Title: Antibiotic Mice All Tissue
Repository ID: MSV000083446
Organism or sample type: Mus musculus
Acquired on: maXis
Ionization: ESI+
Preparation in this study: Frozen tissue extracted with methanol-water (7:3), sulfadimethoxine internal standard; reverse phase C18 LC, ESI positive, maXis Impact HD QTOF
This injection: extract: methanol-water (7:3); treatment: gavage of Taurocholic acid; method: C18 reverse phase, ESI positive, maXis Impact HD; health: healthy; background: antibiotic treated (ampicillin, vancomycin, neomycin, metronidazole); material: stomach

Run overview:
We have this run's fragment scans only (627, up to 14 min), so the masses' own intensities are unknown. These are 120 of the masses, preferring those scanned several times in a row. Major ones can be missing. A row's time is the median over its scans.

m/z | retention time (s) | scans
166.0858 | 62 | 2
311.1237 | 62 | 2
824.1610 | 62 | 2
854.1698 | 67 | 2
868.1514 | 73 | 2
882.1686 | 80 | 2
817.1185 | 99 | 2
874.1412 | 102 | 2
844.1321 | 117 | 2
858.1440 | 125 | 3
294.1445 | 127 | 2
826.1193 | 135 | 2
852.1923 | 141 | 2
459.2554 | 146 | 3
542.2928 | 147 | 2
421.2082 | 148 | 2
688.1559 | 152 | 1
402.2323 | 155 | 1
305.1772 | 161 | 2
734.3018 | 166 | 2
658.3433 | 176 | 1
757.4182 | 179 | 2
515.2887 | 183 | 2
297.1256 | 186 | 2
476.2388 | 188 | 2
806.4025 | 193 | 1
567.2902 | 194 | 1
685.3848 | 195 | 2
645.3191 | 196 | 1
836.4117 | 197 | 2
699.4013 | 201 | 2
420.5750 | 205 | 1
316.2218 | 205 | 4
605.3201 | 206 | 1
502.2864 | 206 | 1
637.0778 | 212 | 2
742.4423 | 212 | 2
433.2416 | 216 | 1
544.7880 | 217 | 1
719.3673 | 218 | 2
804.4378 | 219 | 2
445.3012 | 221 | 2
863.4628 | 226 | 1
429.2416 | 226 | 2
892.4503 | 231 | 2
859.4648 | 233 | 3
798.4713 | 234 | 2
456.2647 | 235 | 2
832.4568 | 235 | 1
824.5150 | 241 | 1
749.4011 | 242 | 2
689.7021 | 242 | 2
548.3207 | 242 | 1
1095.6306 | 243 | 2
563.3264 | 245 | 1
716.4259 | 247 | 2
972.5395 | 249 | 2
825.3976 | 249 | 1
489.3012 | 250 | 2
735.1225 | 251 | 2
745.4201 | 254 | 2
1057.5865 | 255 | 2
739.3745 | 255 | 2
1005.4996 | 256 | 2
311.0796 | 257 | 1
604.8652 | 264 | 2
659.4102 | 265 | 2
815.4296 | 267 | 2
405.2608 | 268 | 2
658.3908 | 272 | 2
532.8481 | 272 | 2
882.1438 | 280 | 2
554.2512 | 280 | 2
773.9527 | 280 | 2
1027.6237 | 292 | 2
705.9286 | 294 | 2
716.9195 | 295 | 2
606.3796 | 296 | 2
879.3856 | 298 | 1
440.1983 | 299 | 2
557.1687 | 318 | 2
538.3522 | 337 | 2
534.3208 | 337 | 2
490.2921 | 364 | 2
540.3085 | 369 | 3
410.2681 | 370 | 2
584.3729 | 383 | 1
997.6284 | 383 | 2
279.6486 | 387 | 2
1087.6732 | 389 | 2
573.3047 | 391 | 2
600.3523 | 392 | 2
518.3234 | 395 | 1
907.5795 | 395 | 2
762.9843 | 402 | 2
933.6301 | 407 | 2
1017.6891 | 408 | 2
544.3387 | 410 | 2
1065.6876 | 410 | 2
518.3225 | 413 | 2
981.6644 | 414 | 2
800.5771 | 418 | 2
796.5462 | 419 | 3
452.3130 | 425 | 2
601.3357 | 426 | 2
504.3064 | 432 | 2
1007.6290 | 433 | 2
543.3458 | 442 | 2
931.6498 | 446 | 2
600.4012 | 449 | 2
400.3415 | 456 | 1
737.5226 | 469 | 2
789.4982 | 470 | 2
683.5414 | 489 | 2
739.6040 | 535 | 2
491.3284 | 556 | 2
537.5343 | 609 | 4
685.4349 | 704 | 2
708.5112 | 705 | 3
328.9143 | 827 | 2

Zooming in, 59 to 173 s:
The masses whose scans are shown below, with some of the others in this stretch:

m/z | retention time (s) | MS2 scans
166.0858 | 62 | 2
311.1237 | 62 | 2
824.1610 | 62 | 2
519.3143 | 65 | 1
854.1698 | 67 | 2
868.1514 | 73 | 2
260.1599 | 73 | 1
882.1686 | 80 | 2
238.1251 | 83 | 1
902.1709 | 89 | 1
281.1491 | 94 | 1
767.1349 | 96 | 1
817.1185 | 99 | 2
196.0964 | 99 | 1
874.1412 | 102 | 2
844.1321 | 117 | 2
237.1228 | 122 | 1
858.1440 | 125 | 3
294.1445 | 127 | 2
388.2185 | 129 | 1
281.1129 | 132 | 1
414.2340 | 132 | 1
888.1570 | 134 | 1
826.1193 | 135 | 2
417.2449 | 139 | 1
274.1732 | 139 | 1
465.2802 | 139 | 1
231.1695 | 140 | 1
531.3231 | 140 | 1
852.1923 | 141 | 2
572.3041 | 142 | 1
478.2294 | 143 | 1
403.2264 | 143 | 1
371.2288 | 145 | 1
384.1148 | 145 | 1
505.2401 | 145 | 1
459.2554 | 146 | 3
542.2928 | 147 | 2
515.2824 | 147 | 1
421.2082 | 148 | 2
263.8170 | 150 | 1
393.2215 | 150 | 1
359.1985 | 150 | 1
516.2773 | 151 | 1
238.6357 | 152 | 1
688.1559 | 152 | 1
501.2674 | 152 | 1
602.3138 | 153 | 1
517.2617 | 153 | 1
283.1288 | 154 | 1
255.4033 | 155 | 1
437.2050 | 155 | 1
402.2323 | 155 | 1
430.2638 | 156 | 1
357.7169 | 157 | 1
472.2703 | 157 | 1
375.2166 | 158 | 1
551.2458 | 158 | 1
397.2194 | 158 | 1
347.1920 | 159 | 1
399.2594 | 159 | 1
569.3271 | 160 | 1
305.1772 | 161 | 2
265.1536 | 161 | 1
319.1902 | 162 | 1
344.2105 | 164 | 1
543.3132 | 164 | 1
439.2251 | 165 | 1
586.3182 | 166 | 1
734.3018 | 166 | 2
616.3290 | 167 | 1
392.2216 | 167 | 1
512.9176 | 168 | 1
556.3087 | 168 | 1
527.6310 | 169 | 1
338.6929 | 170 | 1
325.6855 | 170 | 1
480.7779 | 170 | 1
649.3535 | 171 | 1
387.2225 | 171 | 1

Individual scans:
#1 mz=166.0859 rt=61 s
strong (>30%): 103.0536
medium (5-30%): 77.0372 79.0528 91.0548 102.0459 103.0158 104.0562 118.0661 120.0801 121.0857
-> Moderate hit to Phenylalanine, NC(Cc1ccccc1)C(=O)O; C9H11NO2 as [M+H]+. The formula is firmer than the structure. Class: Carboxylic acids and derivatives.
Assigned peaks: 120.0801 C8H10N+ loss of CH2O2; 118.0661 C8H8N+ loss of CH4O2; 103.0536 C8H7+ loss of CH5NO2; 102.0459 C8H6+•; 91.0548 C7H7+ loss of C2H5NO2; 79.0528 C6H7+ loss of C3H5NO2; 77.0372 C6H5+ loss of C3H7NO2

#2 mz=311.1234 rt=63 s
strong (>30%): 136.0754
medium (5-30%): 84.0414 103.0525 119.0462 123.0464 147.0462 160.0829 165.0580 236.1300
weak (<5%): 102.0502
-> Ion C14H19N2O6+, likely [M+H]+ of C14H18N2O6; structure open. Estimated probability 0.91. Class: Carboxylic acids and derivatives.
Possible structures for C14H18N2O6 [M+H]+ (probability): alpha-Glutamyl-Tyrosine, NC(CCC(=O)O)C(=O)NC(Cc1ccc(O)cc1)C(=O)O: 13%; Glutamyltyrosine, NC(CCC(=O)NC(Cc1ccc(O)cc1)C(=O)O)C(=O)O: 12%; tyrosylglutamic acid, NC(Cc1ccc(O)cc1)C(=O)NC(CCC(=O)O)C(=O)O: 12%; something else: 63%
Assigned peaks: 165.0580 C12H7N+•; 136.0754 C8H10NO+

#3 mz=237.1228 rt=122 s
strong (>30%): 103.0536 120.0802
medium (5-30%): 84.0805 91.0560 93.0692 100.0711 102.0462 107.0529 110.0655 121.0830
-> Ion C12H17N2O3+, likely [M+H]+ of C12H16N2O3; structure open. Estimated probability 0.94. Class: Carboxylic acids and derivatives.
Assigned peaks: 120.0802 C8H10N+; 103.0536 C8H7+; 93.0692 C7H9+; 84.0805 C5H10N+

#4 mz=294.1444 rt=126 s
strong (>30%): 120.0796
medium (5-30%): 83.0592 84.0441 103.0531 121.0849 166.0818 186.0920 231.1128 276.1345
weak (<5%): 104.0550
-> Tentatively Gln-Phe, NC(=O)CCC(N)C(=O)NC(Cc1ccccc1)C(=O)O or a related isomer (C14H19N3O4, [M+H]+). Estimated probability 0.66. Class: Carboxylic acids and derivatives.
Assigned peaks: 276.1345 C14H18N3O3+ loss of H2O; 231.1128 C13H15N2O2+ loss of CH5NO2; 186.0920 C12H12NO+; 166.0818 C4H12N3O4+; 120.0796 C8H10N+; 103.0531 C8H7+; 84.0441 C4H6NO+; 83.0592 C4H7N2+

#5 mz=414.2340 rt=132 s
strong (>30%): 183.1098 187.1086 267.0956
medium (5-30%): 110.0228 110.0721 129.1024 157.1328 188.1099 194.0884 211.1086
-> No formula scored well. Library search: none.

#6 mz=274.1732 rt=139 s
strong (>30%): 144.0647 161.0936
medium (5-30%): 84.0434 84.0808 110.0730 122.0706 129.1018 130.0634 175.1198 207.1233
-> By mass alone: 144.0647 C6H10NO3+. No formula scored well. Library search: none.

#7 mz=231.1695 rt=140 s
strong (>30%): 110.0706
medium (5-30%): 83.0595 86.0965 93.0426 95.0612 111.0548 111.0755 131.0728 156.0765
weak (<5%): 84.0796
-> Tentative composition C11H23N2O3+. The call may need more than this one scan. Much of the strong signal is not assigned to this ion.

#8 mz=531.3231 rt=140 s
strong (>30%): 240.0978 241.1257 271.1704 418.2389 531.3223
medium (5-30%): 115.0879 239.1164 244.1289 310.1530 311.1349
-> No formula scored well. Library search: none.

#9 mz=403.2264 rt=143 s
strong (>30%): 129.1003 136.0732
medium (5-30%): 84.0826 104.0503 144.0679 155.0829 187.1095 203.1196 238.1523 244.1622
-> By mass alone: 104.0503 C7H6N+. No formula scored well. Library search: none.

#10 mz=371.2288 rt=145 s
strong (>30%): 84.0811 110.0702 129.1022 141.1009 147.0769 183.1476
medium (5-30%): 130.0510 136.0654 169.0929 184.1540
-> Tentative composition C17H31N4O5+. The call may need more than this one scan. Estimated probability 0.67.
Assigned peaks: 183.1476 C10H19N2O+; 147.0769 C5H11N2O3+; 141.1009 C7H13N2O+; 110.0702 C5H8N3+; 84.0811 C5H10N+

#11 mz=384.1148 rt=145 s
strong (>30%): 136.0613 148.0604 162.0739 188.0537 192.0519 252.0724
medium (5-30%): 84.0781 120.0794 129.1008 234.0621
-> Formula C14H17N5O8, ion [M+H]+. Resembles S-N6-succinyladenosine (O=C(O)CC(Nc1ncnc2c1ncn2C1OC(CO)C(O)C1O)C(=O)O) but not peak for peak; possibly an isomer. Belongs to Nucleosides, nucleotides, and analogues > Purine nucleosides.
Assigned peaks: 252.0724 C9H10N5O4+; 192.0519 C7H6N5O2+

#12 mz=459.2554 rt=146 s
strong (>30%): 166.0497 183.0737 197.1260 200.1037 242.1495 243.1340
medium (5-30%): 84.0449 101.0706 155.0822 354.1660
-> Tentative composition C19H35N6O7+. Estimated probability 0.55.
Assigned peaks: 354.1660 C16H24N3O6+; 242.1495 C11H20N3O3+; 197.1260 C8H15N5O+•; 166.0497 C8H8NO3+; 155.0822 C7H11N2O2+; 101.0706 C4H9N2O+; 84.0449 C4H6NO+

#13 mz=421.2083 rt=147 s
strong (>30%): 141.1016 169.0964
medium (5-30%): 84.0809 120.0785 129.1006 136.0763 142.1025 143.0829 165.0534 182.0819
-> Ion C20H29N4O6+, likely [M+H]+ of C20H28N4O6; structure open. Estimated probability 0.91. Class: Polypeptides. This scan alone may not settle the call.
Possible structures for C20H28N4O6 [M+H]+ (probability): CC(NC(=O)C(C)NC(=O)C1CCCN1)C(=O)NC(Cc1ccc(O)cc1)C(=O)O (in silico): 12%; CC(N)C(=O)N1CCCC1C(=O)NC(C)C(=O)NC(Cc1ccc(O)cc1)C(=O)O (in silico): 6%; something else: 82%
Assigned peaks: 182.0819 C9H12NO3+; 169.0964 C8H13N2O2+; 165.0534 C9H9O3+; 141.1016 C7H13N2O+; 136.0763 C8H10NO+; 84.0809 C5H10N+

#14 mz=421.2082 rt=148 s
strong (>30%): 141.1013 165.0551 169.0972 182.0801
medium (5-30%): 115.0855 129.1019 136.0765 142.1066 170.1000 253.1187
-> Ion C20H29N4O6+, likely [M+H]+ of C20H28N4O6; structure open. Estimated probability 0.93. Class: Polypeptides.
Possible structures for C20H28N4O6 [M+H]+ (probability): CC(NC(=O)C(C)NC(=O)C1CCCN1)C(=O)NC(Cc1ccc(O)cc1)C(=O)O (in silico): 14%; CC(N)C(=O)N1CCCC1C(=O)NC(C)C(=O)NC(Cc1ccc(O)cc1)C(=O)O (in silico): 6%; something else: 80%
Assigned peaks: 253.1187 C12H17N2O4+; 182.0801 C9H12NO3+; 169.0972 C8H13N2O2+; 165.0551 C9H9O3+; 141.1013 C7H13N2O+; 136.0765 C8H10NO+; 115.0855 C5H11N2O+

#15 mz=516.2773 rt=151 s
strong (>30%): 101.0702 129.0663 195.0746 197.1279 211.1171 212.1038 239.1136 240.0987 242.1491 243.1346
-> Ion C21H38N7O8+, likely [M+H]+ of C21H37N7O8; structure open. Estimated probability 0.94. Class: Polypeptides.
Possible structures for C21H37N7O8 [M+H]+ (probability): CC(C)CC(NC(=O)C(CCC(N)=O)NC(=O)C(CCC(N)=O)NC(=O)C(N)CCC(N)=O)C(=O)O (in silico): 7%; CCC(C)C(NC(=O)C(CCC(N)=O)NC(=O)C(CCC(N)=O)NC(=O)C(N)CCC(N)=O)C(=O)O (in silico): 5%; something else: 88%
Assigned peaks: 242.1491 C11H20N3O3+; 197.1279 C10H17N2O2+; 129.0663 C5H9N2O2+; 101.0702 C4H9N2O+

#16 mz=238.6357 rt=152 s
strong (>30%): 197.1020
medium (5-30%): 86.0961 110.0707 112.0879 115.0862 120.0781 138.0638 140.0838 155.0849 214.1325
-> No formula scored well. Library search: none.

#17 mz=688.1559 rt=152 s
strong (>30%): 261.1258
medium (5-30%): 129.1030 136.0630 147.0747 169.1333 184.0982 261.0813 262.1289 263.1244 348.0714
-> Best structure, with high confidence: 3'-Dephosphocoenzyme A, CC(C)(COP(=O)(O)OP(=O)(O)OCC1OC(n2cnc3c(N)ncnc32)C(O)C1O)C(O)C(=O)NCCC(=O)NCCS (C21H35N7O13P2S, [M+H]+). Estimated probability 1.00. Class: Purine nucleotides.
Possible structures for C21H35N7O13P2S [M+H]+ (probability): 3'-Dephosphocoenzyme A, CC(C)(COP(=O)(O)OP(=O)(O)OCC1OC(n2cnc3c(N)ncnc32)C(O)C1O)C(O)C(=O)NCCC(=O)NCCS: 100%; something else: 0%

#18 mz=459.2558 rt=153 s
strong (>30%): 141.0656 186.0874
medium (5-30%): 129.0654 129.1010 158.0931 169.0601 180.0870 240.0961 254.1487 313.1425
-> Ion C19H35N6O7+, likely [M+H]+ of C19H34N6O7; structure open. This scan alone may not settle the call. Estimated probability 0.85.
Possible structures for C19H34N6O7 [M+H]+ (probability): CC(C)CC(NC(=O)C(CCC(N)=O)NC(=O)C(CCC(N)=O)NC(=O)C(C)N)C(=O)O (in silico): 12%; CCC(C)C(NC(=O)C(CCC(N)=O)NC(=O)C(CCC(N)=O)NC(=O)C(C)N)C(=O)O (in silico): 4%; something else: 84%
Assigned peaks: 313.1425 C17H19N3O3+•; 254.1487 C12H20N3O3+; 186.0874 C7H12N3O3+; 169.0601 C7H9N2O3+; 141.0656 C6H9N2O2+; 129.0654 C5H9N2O2+

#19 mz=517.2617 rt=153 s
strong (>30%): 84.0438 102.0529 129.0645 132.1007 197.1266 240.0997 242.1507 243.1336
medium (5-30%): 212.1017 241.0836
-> By mass alone: 84.0438 C4H6NO+. Often a marker: 84.0438 (glutamate or glutamine fragment); isomers are possible. No formula scored well. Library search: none.

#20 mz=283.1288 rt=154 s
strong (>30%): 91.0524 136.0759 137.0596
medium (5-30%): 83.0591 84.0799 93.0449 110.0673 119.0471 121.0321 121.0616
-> Ion C13H19N2O5+, likely [M+H]+ of C13H18N2O5; structure open. Estimated probability 0.90. Class: Carboxylic acids and derivatives.
Possible structures for C13H18N2O5 [M+H]+ (probability): tyrosylthreonine, CC(O)C(NC(=O)C(N)Cc1ccc(O)cc1)C(=O)O: 10%; something else: 90%
Assigned peaks: 137.0596 C8H9O2+; 136.0759 C8H10NO+; 121.0616 C3H9N2O3+; 93.0449 C5H5N2+; 84.0799 C5H10N+; 83.0591 C4H7N2+

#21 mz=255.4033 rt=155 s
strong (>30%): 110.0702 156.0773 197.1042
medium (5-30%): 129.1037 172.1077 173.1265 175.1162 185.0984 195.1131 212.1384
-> No formula scored well. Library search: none.

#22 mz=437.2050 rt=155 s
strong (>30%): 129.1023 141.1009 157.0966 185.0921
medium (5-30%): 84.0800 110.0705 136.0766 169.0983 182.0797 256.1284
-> By mass alone: 136.0766 C8H10NO+, 84.0800 C5H10N+. Often a marker: 136.0766 (tyrosine immonium), 84.0800 (lysine or pipecolate immonium); isomers are possible. No formula scored well. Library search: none.

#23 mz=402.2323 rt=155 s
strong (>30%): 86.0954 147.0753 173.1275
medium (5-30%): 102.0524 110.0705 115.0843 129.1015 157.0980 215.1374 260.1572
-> By mass alone: 147.0753 C5H11N2O3+, 86.0954 C5H12N+. Often a marker: 86.0954 (leucine or isoleucine immonium); isomers are possible. No formula scored well. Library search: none.

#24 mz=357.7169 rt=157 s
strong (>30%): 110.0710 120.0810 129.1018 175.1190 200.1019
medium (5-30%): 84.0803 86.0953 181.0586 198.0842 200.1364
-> By mass alone: 120.0810 C8H10N+, 86.0953 C5H12N+, 84.0803 C5H10N+. Often a marker: 120.0810 (phenylalanine immonium), 86.0953 (leucine or isoleucine immonium), 84.0803 (lysine or pipecolate immonium); isomers are possible. No formula scored well. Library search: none.

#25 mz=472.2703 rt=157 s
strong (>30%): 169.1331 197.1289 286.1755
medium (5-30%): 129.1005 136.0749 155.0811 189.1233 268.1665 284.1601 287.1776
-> No formula scored well. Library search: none.

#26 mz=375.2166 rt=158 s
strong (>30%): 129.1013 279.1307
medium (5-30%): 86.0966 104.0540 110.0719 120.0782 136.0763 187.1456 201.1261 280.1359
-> By mass alone: 136.0763 C8H10NO+, 86.0966 C5H12N+. Often a marker: 136.0763 (tyrosine immonium); isomers are possible. No formula scored well. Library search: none.

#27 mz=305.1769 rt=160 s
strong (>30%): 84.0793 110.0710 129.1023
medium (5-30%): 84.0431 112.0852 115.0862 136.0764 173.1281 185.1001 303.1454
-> By mass alone: 84.0793 C5H10N+. Often a marker: 84.0793 (lysine or pipecolate immonium); isomers are possible. No formula scored well. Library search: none.

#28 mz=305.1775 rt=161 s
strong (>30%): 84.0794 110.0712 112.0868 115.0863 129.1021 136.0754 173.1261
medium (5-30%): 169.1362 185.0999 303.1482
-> By mass alone: 84.0794 C5H10N+. Often a marker: 84.0794 (lysine or pipecolate immonium); isomers are possible. No formula scored well. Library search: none.

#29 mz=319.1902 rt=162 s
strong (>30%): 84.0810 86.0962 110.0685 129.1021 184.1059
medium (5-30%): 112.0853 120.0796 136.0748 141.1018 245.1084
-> By mass alone: 86.0962 C5H12N+, 84.0810 C5H10N+. Often a marker: 86.0962 (leucine or isoleucine immonium), 84.0810 (lysine or pipecolate immonium); isomers are possible. No formula scored well. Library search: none.

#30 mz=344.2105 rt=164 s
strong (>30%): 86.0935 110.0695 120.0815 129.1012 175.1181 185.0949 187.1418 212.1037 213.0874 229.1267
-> By mass alone: 120.0815 C8H10N+. Often a marker: 120.0815 (phenylalanine immonium); isomers are possible. No formula scored well. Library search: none.

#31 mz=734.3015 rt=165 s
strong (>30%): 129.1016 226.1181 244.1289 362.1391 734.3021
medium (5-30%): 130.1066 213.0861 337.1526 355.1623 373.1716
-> Ion C29H48N7O13S+, likely [M+H]+ of C29H47N7O13S; structure open. Estimated probability 0.94.
Assigned peaks: 734.3021 C29H48N7O13S+ (precursor); 226.1181 C10H16N3O3+; 213.0861 C9H13N2O4+

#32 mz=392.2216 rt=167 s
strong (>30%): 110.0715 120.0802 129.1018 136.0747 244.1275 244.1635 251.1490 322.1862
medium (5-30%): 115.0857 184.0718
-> By mass alone: 120.0802 C8H10N+, 115.0857 C5H11N2O+. Often a marker: 120.0802 (phenylalanine immonium); isomers are possible. No formula scored well. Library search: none.

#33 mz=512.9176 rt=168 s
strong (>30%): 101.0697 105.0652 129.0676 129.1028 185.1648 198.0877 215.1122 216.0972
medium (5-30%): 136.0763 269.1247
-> By mass alone: 136.0763 C8H10NO+, 105.0652 C3H9N2O2+, 101.0697 C4H9N2O+. Often a marker: 136.0763 (tyrosine immonium); isomers are possible. No formula scored well. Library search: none.

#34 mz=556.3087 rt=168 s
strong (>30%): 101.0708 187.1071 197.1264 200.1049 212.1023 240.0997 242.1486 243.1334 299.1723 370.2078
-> By mass alone: 101.0708 C4H9N2O+. No formula scored well. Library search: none.

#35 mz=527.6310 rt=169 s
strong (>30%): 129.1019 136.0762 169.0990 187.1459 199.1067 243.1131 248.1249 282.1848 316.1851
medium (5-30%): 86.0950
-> By mass alone: 136.0762 C8H10NO+. Often a marker: 136.0762 (tyrosine immonium); isomers are possible. No formula scored well. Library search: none.

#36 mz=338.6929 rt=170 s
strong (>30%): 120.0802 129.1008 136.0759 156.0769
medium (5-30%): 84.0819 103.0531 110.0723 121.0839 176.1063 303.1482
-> By mass alone: 120.0802 C8H10N+. Often a marker: 120.0802 (phenylalanine immonium); isomers are possible. No formula scored well. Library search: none.

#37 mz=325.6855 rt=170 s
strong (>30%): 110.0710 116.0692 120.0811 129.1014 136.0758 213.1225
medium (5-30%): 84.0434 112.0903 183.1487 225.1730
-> By mass alone: 120.0811 C8H10N+, 116.0692 C5H10NO2+. Often a marker: 120.0811 (phenylalanine immonium); isomers are possible. No formula scored well. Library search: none.

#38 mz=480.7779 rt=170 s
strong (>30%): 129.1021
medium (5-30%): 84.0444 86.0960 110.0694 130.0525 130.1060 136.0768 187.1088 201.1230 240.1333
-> By mass alone: 86.0960 C5H12N+, 84.0444 C4H6NO+. Often a marker: 86.0960 (leucine or isoleucine immonium), 84.0444 (glutamate or glutamine fragment); isomers are possible. No formula scored well. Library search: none.

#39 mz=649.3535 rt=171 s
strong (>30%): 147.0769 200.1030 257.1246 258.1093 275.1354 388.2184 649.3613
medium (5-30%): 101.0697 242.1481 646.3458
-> By mass alone: 101.0697 C4H9N2O+. No formula scored well. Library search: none.

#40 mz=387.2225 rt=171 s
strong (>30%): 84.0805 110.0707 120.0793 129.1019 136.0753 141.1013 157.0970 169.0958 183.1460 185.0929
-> Tentative composition C17H31N4O6+. Estimated probability 0.54.
Possible structures for C17H30N4O6 [M+H]+ (probability): CC(C)CC(NC(=O)C(CO)NC(=O)C1CCCN1C(=O)C(C)N)C(=O)O: 10%; CCC(C)C(NC(=O)C(C)NC(=O)C1CCCN1C(=O)C(N)CO)C(=O)O (in silico): 4%; CC(C)CC(NC(=O)C(C)NC(=O)C1CCCN1C(=O)C(N)CO)C(=O)O (in silico): 3%; something else: 83%
Assigned peaks: 185.0929 C8H13N2O3+; 169.0958 C8H13N2O2+; 157.0970 C7H13N2O2+; 141.1013 C7H13N2O+; 136.0753 C8H10NO+; 120.0793 C8H10N+; 110.0707 C5H8N3+; 84.0805 C5H10N+

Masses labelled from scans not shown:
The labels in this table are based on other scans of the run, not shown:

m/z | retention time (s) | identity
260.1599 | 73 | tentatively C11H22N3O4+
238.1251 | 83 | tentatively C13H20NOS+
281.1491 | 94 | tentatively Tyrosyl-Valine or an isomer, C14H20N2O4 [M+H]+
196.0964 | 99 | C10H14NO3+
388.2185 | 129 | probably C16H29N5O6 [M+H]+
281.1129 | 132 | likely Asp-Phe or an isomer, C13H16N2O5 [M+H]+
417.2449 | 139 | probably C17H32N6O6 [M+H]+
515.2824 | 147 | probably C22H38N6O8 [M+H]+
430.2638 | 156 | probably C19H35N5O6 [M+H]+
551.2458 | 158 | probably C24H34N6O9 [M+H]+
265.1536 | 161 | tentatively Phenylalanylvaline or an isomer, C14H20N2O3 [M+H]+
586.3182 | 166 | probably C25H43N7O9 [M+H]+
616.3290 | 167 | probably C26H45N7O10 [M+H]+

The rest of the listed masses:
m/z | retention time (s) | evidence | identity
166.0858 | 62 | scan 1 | tentatively Phenylalanine or an isomer, C9H11NO2 [M+H]+
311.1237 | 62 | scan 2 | probably C14H18N2O6 [M+H]+
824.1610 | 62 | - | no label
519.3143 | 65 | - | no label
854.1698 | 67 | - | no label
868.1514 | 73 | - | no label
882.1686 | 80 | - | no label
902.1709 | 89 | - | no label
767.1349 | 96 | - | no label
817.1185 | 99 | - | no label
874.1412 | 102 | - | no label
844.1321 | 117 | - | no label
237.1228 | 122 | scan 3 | probably C12H16N2O3 [M+H]+
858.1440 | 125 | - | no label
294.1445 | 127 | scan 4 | tentatively Gln-Phe or an isomer, C14H19N3O4 [M+H]+
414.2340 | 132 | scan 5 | no label
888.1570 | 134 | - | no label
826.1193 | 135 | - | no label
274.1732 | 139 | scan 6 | no label
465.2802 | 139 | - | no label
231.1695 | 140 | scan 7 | tentatively C11H23N2O3+ (the spectrum may be mixed)
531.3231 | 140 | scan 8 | no label
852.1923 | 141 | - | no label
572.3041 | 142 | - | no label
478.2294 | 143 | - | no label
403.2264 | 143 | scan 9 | no label
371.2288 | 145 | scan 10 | tentatively C17H31N4O5+
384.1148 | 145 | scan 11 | tentatively S-N6-succinyladenosine or an isomer, C14H17N5O8 [M+H]+
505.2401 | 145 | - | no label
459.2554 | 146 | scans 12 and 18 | probably C19H34N6O7 [M+H]+
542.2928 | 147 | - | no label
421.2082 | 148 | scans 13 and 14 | probably C20H28N4O6 [M+H]+
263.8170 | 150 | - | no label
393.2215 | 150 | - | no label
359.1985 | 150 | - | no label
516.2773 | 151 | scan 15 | probably C21H37N7O8 [M+H]+
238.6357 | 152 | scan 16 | no label
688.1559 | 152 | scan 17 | 3'-Dephosphocoenzyme A, C21H35N7O13P2S [M+H]+
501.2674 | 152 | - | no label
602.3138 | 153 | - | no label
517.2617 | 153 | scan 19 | no label
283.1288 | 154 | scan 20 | probably C13H18N2O5 [M+H]+
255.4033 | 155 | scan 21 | no label
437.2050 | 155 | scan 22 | no label
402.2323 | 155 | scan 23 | no label
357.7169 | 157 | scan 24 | no label
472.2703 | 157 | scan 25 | no label
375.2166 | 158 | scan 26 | no label
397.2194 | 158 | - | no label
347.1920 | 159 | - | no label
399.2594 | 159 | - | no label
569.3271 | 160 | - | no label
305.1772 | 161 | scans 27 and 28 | no label
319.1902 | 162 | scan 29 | no label
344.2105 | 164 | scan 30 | no label
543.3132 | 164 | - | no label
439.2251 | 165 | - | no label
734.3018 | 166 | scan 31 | probably C29H47N7O13S [M+H]+
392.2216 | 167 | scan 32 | no label
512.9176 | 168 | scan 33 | no label
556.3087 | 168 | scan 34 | no label
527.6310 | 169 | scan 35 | no label
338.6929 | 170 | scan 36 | no label
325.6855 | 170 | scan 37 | no label
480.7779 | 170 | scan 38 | no label
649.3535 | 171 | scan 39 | no label
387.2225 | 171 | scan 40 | tentatively C17H31N4O6+